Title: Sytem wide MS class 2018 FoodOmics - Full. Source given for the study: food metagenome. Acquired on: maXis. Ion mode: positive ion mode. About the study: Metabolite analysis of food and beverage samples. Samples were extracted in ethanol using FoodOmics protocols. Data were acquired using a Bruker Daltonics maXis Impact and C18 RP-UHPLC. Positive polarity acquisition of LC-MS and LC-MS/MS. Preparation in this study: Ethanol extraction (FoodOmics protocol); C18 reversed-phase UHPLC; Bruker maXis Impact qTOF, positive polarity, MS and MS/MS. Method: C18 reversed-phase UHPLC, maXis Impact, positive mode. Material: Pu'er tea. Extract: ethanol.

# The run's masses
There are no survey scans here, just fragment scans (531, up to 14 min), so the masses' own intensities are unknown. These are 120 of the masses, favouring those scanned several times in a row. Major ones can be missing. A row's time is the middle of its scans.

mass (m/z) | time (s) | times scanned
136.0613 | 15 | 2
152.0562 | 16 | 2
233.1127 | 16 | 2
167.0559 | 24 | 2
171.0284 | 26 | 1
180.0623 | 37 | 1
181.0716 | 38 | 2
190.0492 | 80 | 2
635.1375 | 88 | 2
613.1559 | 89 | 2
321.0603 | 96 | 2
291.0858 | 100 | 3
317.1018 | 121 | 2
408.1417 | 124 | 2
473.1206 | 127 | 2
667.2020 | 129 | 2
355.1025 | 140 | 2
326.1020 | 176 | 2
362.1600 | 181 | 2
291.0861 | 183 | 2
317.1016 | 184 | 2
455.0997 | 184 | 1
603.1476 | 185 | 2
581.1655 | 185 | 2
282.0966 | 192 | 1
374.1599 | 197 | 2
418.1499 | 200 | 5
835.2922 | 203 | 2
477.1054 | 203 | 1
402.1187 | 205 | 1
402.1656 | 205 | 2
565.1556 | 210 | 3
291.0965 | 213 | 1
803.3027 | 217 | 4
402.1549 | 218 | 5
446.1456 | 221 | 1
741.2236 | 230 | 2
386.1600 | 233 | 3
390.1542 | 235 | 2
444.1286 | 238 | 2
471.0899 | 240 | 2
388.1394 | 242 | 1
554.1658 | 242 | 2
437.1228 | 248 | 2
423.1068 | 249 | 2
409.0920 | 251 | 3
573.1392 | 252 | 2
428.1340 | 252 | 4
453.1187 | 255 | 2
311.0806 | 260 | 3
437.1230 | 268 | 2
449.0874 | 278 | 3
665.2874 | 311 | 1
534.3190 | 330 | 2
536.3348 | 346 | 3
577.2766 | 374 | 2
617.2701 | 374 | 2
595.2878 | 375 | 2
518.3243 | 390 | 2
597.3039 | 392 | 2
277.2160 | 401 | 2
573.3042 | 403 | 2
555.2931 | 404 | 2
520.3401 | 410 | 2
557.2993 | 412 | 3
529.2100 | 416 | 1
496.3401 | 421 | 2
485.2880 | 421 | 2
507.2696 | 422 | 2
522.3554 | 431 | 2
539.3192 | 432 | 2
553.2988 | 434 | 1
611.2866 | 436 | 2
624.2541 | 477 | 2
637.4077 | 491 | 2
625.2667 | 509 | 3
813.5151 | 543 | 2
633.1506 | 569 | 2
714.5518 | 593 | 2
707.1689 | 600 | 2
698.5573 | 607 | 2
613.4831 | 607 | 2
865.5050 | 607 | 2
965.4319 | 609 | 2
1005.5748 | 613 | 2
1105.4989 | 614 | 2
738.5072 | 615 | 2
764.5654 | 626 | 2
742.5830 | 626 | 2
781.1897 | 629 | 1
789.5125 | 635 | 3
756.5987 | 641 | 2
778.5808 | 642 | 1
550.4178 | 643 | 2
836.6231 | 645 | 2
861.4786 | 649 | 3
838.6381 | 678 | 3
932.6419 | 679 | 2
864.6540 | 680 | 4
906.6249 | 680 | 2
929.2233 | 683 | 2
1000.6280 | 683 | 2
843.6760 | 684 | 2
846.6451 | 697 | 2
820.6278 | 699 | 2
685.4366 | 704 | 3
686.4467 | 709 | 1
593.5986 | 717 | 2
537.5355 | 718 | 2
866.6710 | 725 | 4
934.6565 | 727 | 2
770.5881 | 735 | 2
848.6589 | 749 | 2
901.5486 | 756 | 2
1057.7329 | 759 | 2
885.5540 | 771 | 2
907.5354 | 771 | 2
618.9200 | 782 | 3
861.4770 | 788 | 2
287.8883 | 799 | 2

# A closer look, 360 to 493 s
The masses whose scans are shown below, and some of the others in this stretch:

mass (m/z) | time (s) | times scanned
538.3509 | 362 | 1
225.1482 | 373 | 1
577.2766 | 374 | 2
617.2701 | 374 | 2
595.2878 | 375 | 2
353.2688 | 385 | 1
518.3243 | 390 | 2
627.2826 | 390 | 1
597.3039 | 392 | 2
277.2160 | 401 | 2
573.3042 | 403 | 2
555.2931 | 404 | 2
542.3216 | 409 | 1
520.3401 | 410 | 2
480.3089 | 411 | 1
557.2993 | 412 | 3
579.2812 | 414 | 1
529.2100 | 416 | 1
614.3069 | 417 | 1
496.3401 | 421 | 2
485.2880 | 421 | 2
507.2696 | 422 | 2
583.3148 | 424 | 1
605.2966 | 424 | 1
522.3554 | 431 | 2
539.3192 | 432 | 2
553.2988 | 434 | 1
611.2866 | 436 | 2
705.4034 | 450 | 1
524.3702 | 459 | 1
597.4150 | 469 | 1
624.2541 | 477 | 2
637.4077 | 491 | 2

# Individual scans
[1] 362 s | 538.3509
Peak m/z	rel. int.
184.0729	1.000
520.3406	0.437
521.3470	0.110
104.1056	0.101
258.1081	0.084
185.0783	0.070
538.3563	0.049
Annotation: Assigned ions: 520.3406 C26H51NO7P+, 184.0729 C5H15NO4P+, 104.1056 C5H14NO+. Ion C26H53NO8P+, likely [M+H]+ of C26H52NO8P; structure open. Estimated probability 0.95. Class: Glycerophospholipids.

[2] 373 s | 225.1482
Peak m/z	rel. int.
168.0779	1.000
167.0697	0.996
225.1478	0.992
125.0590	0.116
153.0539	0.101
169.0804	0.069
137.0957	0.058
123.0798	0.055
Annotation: Fragment formulas: 167.0697 C9H11O3+, 153.0539 C8H9O3+, 125.0590 C7H9O2+. Ion C13H21O3+, likely [M+H]+ of C13H20O3; structure open. Estimated probability 0.98. Class: Pyrans.
Chance of each structure for C13H20O3 [M+H]+: CCCCC(C)c1cc(OC)c(C)c(=O)o1 (in silico): 0.07; 6-butan-2-yl-4-hydroxy-3-(2-methylpropyl)pyran-2-one, CCC(C)c1cc(O)c(CC(C)C)c(=O)o1: 0.06; CCCCC(C)c1oc(=O)c(C)c(O)c1C (in silico): 0.04; not listed: 0.83

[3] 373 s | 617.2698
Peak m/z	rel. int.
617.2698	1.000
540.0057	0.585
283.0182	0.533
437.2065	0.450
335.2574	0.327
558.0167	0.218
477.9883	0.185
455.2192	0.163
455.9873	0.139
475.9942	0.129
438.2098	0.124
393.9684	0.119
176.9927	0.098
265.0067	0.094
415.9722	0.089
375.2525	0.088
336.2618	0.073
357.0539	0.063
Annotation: Peaks explained: 437.2065 C21H35NaO6P+, 335.2574 C21H35O3+, 283.0182 C6H13NaO9P+. Ion formula C27H47NaO12P+; adduct and structure open. Estimated probability 0.95. Class: Glycerophospholipids.

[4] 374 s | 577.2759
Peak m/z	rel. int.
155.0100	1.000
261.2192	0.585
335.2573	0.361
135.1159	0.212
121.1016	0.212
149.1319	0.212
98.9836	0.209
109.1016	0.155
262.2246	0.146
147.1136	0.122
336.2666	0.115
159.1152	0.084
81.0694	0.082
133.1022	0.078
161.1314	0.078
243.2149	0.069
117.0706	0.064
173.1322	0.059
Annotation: Fragments: 335.2573 C21H35O3+, 261.2192 C18H29O+, 155.0100 C3H8O5P+, 149.1319 C11H17+, 135.1159 C10H15+, 121.1016 C9H13+. Ion formula probably C27H46O11P+. Estimated probability 0.78.

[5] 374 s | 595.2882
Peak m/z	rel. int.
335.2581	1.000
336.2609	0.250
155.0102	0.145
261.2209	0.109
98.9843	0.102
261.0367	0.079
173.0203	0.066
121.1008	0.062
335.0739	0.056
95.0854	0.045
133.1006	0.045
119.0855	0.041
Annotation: Peaks explained: 335.2581 C21H35O3+, 261.2209 C18H29O+, 155.0102 C3H8O5P+, 98.9843 H4O4P+. Likely the lipid LPI 18:3 (C27H47O12P, [M+H]+). Estimated probability 0.78.

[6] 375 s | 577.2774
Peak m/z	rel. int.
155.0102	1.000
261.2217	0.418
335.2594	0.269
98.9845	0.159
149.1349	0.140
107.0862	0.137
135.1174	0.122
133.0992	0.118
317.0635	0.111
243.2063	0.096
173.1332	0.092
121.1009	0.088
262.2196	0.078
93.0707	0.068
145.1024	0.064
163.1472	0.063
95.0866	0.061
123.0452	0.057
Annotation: Elutes with scan 5, and together they fit one molecule, C27H47O12P, as [M+H]+ there and [M+H-H2O]+ here. That would make the ion C27H46O11P+.

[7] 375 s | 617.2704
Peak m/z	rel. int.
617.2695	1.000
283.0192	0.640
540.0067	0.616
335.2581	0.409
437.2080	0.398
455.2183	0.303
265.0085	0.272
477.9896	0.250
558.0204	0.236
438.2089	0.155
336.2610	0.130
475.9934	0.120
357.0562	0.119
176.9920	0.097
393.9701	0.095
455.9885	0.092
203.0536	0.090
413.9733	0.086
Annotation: Elutes with scan 5, and together they fit one molecule, C27H47O12P, as [M+H]+ there and [M+Na]+ here. That would make the ion C27H47NaO12P+.

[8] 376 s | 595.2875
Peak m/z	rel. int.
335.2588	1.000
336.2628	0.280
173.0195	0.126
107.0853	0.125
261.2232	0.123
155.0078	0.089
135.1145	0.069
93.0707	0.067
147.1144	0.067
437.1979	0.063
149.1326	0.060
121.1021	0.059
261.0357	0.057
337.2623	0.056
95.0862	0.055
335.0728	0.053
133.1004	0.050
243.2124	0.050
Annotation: Fragment formulas: 335.2588 C21H35O3+, 173.0195 C3H10O6P+, 107.0853 C8H11+. Likely the lipid LPI 18:3 (C27H47O12P, [M+H]+). Estimated probability 0.77.

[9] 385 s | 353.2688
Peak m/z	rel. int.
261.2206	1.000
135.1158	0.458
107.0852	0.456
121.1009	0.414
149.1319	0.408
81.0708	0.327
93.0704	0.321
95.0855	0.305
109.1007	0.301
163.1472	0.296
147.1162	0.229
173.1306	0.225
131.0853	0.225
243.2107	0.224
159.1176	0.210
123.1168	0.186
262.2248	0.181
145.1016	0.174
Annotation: Assigned ions: 261.2206 C18H29O+, 135.1158 C10H15+, 107.0852 C8H11+. Ion formula C21H37O4+; adduct and structure open. Estimated probability 1.00. Class: Fatty Acyls.

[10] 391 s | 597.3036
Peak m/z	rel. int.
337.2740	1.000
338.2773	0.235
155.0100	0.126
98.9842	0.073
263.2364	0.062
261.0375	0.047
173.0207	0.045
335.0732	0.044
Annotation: Assigned ions: 337.2740 C21H37O3+, 155.0100 C3H8O5P+. Tentatively the lipid LPI 18:2 (C27H49O12P, [M+H]+). Estimated probability 0.67.

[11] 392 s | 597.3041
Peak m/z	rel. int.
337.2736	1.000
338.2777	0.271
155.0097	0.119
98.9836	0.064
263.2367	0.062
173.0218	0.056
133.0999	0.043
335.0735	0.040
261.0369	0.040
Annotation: Assigned ions: 337.2736 C21H37O3+, 335.0735 C9H20O11P+, 263.2367 C18H31O+, 155.0097 C3H8O5P+, 133.0999 C10H13+, 98.9836 H4O4P+. Tentatively the lipid LPI 18:2 (C27H49O12P, [M+H]+). Estimated probability 0.67.

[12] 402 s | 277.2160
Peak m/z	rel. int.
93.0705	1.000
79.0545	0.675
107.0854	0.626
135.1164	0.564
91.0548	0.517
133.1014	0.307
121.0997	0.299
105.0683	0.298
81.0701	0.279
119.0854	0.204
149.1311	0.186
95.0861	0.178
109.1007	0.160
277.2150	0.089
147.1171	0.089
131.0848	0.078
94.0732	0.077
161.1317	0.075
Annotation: Assigned product ions: 135.1164 C10H15+, 133.1014 C10H13+, 107.0854 C8H11+, 93.0705 C7H9+, 91.0548 C7H7+, 79.0545 C6H7+. Ion formula C18H29O2+; adduct and structure open. May be an in-source fragment. Estimated probability 1.00.

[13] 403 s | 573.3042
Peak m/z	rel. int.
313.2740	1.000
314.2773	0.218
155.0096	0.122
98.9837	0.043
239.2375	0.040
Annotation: Peaks explained: 313.2740 C19H37O3+, 239.2375 C16H31O+, 155.0096 C3H8O5P+, 98.9837 H4O4P+. Likely the lipid LPI 16:0 (C25H49O12P, [M+H]+). Estimated probability 0.90.

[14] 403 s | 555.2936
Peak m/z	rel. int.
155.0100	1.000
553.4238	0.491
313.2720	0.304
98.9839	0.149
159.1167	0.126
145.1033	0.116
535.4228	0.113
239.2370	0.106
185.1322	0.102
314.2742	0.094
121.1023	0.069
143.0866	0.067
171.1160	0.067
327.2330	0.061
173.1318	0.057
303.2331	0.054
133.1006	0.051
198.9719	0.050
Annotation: Peaks explained: 313.2720 C19H37O3+, 239.2370 C16H31O+, 185.1322 C14H17+, 159.1167 C12H15+, 155.0100 C3H8O5P+, 98.9839 H4O4P+. Likely the lipid LPI 16:0 (C25H49O12P, [M+H-H2O]+). Estimated probability 0.72.

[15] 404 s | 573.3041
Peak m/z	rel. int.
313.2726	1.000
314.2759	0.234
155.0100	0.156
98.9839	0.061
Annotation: Likely the lipid LPI 16:0 (C25H49O12P, [M+H]+). Estimated probability 0.90.

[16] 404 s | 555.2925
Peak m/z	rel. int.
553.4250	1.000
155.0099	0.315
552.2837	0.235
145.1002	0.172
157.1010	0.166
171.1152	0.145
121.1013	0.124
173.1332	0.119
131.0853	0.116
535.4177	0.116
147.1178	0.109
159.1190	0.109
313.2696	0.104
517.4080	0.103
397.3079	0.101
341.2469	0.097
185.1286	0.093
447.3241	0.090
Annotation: Ion formula probably C30H44NaO8+.

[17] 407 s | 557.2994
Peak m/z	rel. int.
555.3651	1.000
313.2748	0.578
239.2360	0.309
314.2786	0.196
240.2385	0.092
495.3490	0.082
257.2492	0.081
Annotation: Ion formula probably C25H48O11P+. What was isolated is the M+2 isotope of that ion. Estimated probability 0.62.

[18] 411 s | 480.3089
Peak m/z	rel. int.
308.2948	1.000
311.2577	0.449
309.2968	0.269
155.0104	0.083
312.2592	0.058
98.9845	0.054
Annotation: Fragments: 311.2577 C19H35O3+, 308.2948 C20H38NO+, 155.0104 C3H8O5P+, 98.9845 H4O4P+. Ion C23H47NO7P+, likely [M+H]+ of C23H46NO7P; structure open. Estimated probability 0.87. Class: Glycerophospholipids.
Chance of each structure for C23H46NO7P [M+H]+: GP-NAE 18:1, CCCCCCCCC=CCCCCCCCC(=O)NCCOP(=O)(O)OCC(O)CO: 0.49; CCCCCCCCC=CCCCCCCCC(=O)C(CN)OP(=O)(O)OCC(O)CO: 0.03; not listed: 0.48

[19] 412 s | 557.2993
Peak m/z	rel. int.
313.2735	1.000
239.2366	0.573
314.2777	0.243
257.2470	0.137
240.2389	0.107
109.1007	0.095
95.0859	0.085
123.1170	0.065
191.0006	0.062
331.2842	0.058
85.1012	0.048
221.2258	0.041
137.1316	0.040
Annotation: Fragment formulas: 313.2735 C19H37O3+, 239.2366 C16H31O+. Tentatively the lipid SQMG 16:0 (C25H48O11S, [M+H]+). Estimated probability 0.66.

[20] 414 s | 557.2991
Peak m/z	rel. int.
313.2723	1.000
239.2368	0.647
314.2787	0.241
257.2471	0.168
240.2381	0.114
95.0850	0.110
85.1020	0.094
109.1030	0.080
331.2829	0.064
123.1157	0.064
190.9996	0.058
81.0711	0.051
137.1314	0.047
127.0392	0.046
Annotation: Fragments: 331.2829 C19H39O4+, 313.2723 C19H37O3+, 257.2471 C16H33O2+, 239.2368 C16H31O+, 95.0850 C7H11+, 85.1020 C6H13+. Tentatively the lipid SQMG 16:0 (C25H48O11S, [M+H]+). Estimated probability 0.66.

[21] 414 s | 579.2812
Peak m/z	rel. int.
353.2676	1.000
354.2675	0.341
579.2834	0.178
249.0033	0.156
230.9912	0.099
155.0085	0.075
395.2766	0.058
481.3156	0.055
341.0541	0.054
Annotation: Comes out with scan 19, and together they fit one molecule, C25H48O11S, as [M+H]+ there and [M+Na]+ here. Assigned ions: 481.3156 C25H46NaO7+, 341.0541 C11H17O10S+. Likely the lipid SQMG 16:0 (C25H48O11S, [M+Na]+). Estimated probability 0.75.

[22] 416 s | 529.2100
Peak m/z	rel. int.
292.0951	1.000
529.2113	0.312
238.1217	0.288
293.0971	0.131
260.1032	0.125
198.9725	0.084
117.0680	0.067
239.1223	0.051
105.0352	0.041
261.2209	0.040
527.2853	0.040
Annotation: Fragments: 260.1032 C16H15NNaO+, 238.1217 C16H16NO+. C32H30N2O4, seen as [M+Na]+; assigned to Asperphenamate, O=C(NC(COC(=O)C(Cc1ccccc1)NC(=O)c1ccccc1)Cc1ccccc1)c1ccccc1. Estimated probability 0.96.
Chance of each structure for C32H30N2O4 [M+Na]+: Asperphenamate, O=C(NC(COC(=O)C(Cc1ccccc1)NC(=O)c1ccccc1)Cc1ccccc1)c1ccccc1: 0.96; not listed: 0.04

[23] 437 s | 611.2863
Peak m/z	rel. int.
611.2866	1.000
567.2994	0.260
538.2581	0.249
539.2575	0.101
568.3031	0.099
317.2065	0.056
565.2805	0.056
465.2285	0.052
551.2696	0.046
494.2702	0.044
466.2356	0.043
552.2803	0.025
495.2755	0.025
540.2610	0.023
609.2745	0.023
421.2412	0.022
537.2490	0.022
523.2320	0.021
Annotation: Fragment formulas: 538.2581 C34H36NO5+, 317.2065 C15H29N2O5+. Ion C35H39N4O6+, likely [M+H]+ of C35H38N4O6; structure open.

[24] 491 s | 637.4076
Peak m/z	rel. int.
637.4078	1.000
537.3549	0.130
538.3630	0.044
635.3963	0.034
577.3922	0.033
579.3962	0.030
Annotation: Ion formula probably C37H58NaO7+. Estimated probability 0.64.
Chance of each structure for C37H58O7 [M+Na]+: CC=C(C)C(=O)OC1CC(C)(C)CC2C3=CCC4C5(C)CCC(O)C(C)(C)C5CCC4(C)C3(C)C(O)C(OC(C)=O)C12CO: 0.07; CC=C(C)C(=O)OC1C(OC(C)=O)C(C)(C)CC2C3=CCC4C5(C)CCC(O)C(C)(C)C5CCC4(C)C3(C)CC(O)C21CO (in silico): 0.06; CC=C(C)C(=O)OC1C(OC(C)=O)C2(CO)C(O)CC3(C)C(=CCC4C5(C)CCC(O)C(C)(C)C5CCC43C)C2CC1(C)C: 0.05; CC=C(C)C(=O)OC1CC(C)(C)CC2C3=CCC4C5(C)CCC(O)C(C)(C)C5CCC4(C)C3(C)C(OC(C)=O)C(O)C12CO: 0.05; CC=C(C)C(=O)OC1C(O)C2(COC(C)=O)C(O)CC3(C)C(=CCC4C5(C)CCC(O)C(C)(C)C5CCC43C)C2CC1(C)C: 0.03; not listed: 0.74

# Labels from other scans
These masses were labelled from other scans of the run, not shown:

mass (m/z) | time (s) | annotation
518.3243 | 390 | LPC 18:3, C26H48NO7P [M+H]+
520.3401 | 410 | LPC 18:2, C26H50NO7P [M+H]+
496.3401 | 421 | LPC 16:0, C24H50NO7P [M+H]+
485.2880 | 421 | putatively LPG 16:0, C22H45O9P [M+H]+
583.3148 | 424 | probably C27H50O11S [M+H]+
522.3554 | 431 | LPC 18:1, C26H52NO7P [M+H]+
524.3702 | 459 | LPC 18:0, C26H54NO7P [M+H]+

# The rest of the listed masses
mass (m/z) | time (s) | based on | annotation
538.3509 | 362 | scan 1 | probably C26H52NO8P [M+H]+
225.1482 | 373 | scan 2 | probably C13H20O3 [M+H]+
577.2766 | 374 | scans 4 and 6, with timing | probably [M+H-H2O]+ of the molecule that gives 595.2878 (likely LPI 18:3)
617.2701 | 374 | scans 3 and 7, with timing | probably [M+Na]+ of the molecule that gives 595.2878 (likely LPI 18:3)
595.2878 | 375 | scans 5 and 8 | likely LPI 18:3, C27H47O12P [M+H]+
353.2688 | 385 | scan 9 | C21H37O4+
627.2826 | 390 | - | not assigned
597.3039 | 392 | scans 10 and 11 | tentatively LPI 18:2, C27H49O12P [M+H]+
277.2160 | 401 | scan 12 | C18H29O2+
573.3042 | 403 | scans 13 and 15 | likely LPI 16:0, C25H49O12P [M+H]+
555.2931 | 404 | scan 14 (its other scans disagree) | likely LPI 16:0, C25H49O12P [M+H-H2O]+
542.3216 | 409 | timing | probably [M+Na]+ of the molecule that gives 520.3401 (LPC 18:2)
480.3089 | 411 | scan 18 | probably C23H46NO7P [M+H]+
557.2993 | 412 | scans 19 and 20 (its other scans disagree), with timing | probably [M+H]+ of the molecule that gives 579.2812 (likely SQMG 16:0)
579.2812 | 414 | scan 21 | likely SQMG 16:0, C25H48O11S [M+Na]+
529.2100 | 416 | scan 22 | Asperphenamate, C32H30N2O4 [M+Na]+
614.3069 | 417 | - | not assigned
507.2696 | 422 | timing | probably [M+Na]+ of the molecule that gives 485.2880 (putatively LPG 16:0)
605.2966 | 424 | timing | probably [M+Na]+ of the molecule that gives 583.3148 (C27H50O11S)
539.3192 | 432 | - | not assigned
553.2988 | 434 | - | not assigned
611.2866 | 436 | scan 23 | probably C35H38N4O6 [M+H]+
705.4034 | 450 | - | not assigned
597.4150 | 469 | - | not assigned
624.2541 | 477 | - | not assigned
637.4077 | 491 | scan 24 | tentatively C37H58NaO7+

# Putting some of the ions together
- At 375 s, 3 masses probably come from one molecule, likely LPI 18:3 (C27H47O12P): 595.2878 [M+H]+, 617.2701 [M+Na]+ and 577.2766 [M+H-H2O]+.
- At 410 s, 2 masses probably come from one molecule, LPC 18:2 (C26H50NO7P): 520.3401 [M+H]+ and 542.3216 [M+Na]+.
- At 414 s, 2 masses probably come from one molecule, likely SQMG 16:0 (C25H48O11S): 579.2812 [M+Na]+ and 557.2993 [M+H]+.
- At 421 s, 2 masses probably come from one molecule, putatively LPG 16:0 (C22H45O9P): 485.2880 [M+H]+ and 507.2696 [M+Na]+.
- At 424 s, 2 masses probably come from one molecule, C27H50O11S: 583.3148 [M+H]+ and 605.2966 [M+Na]+.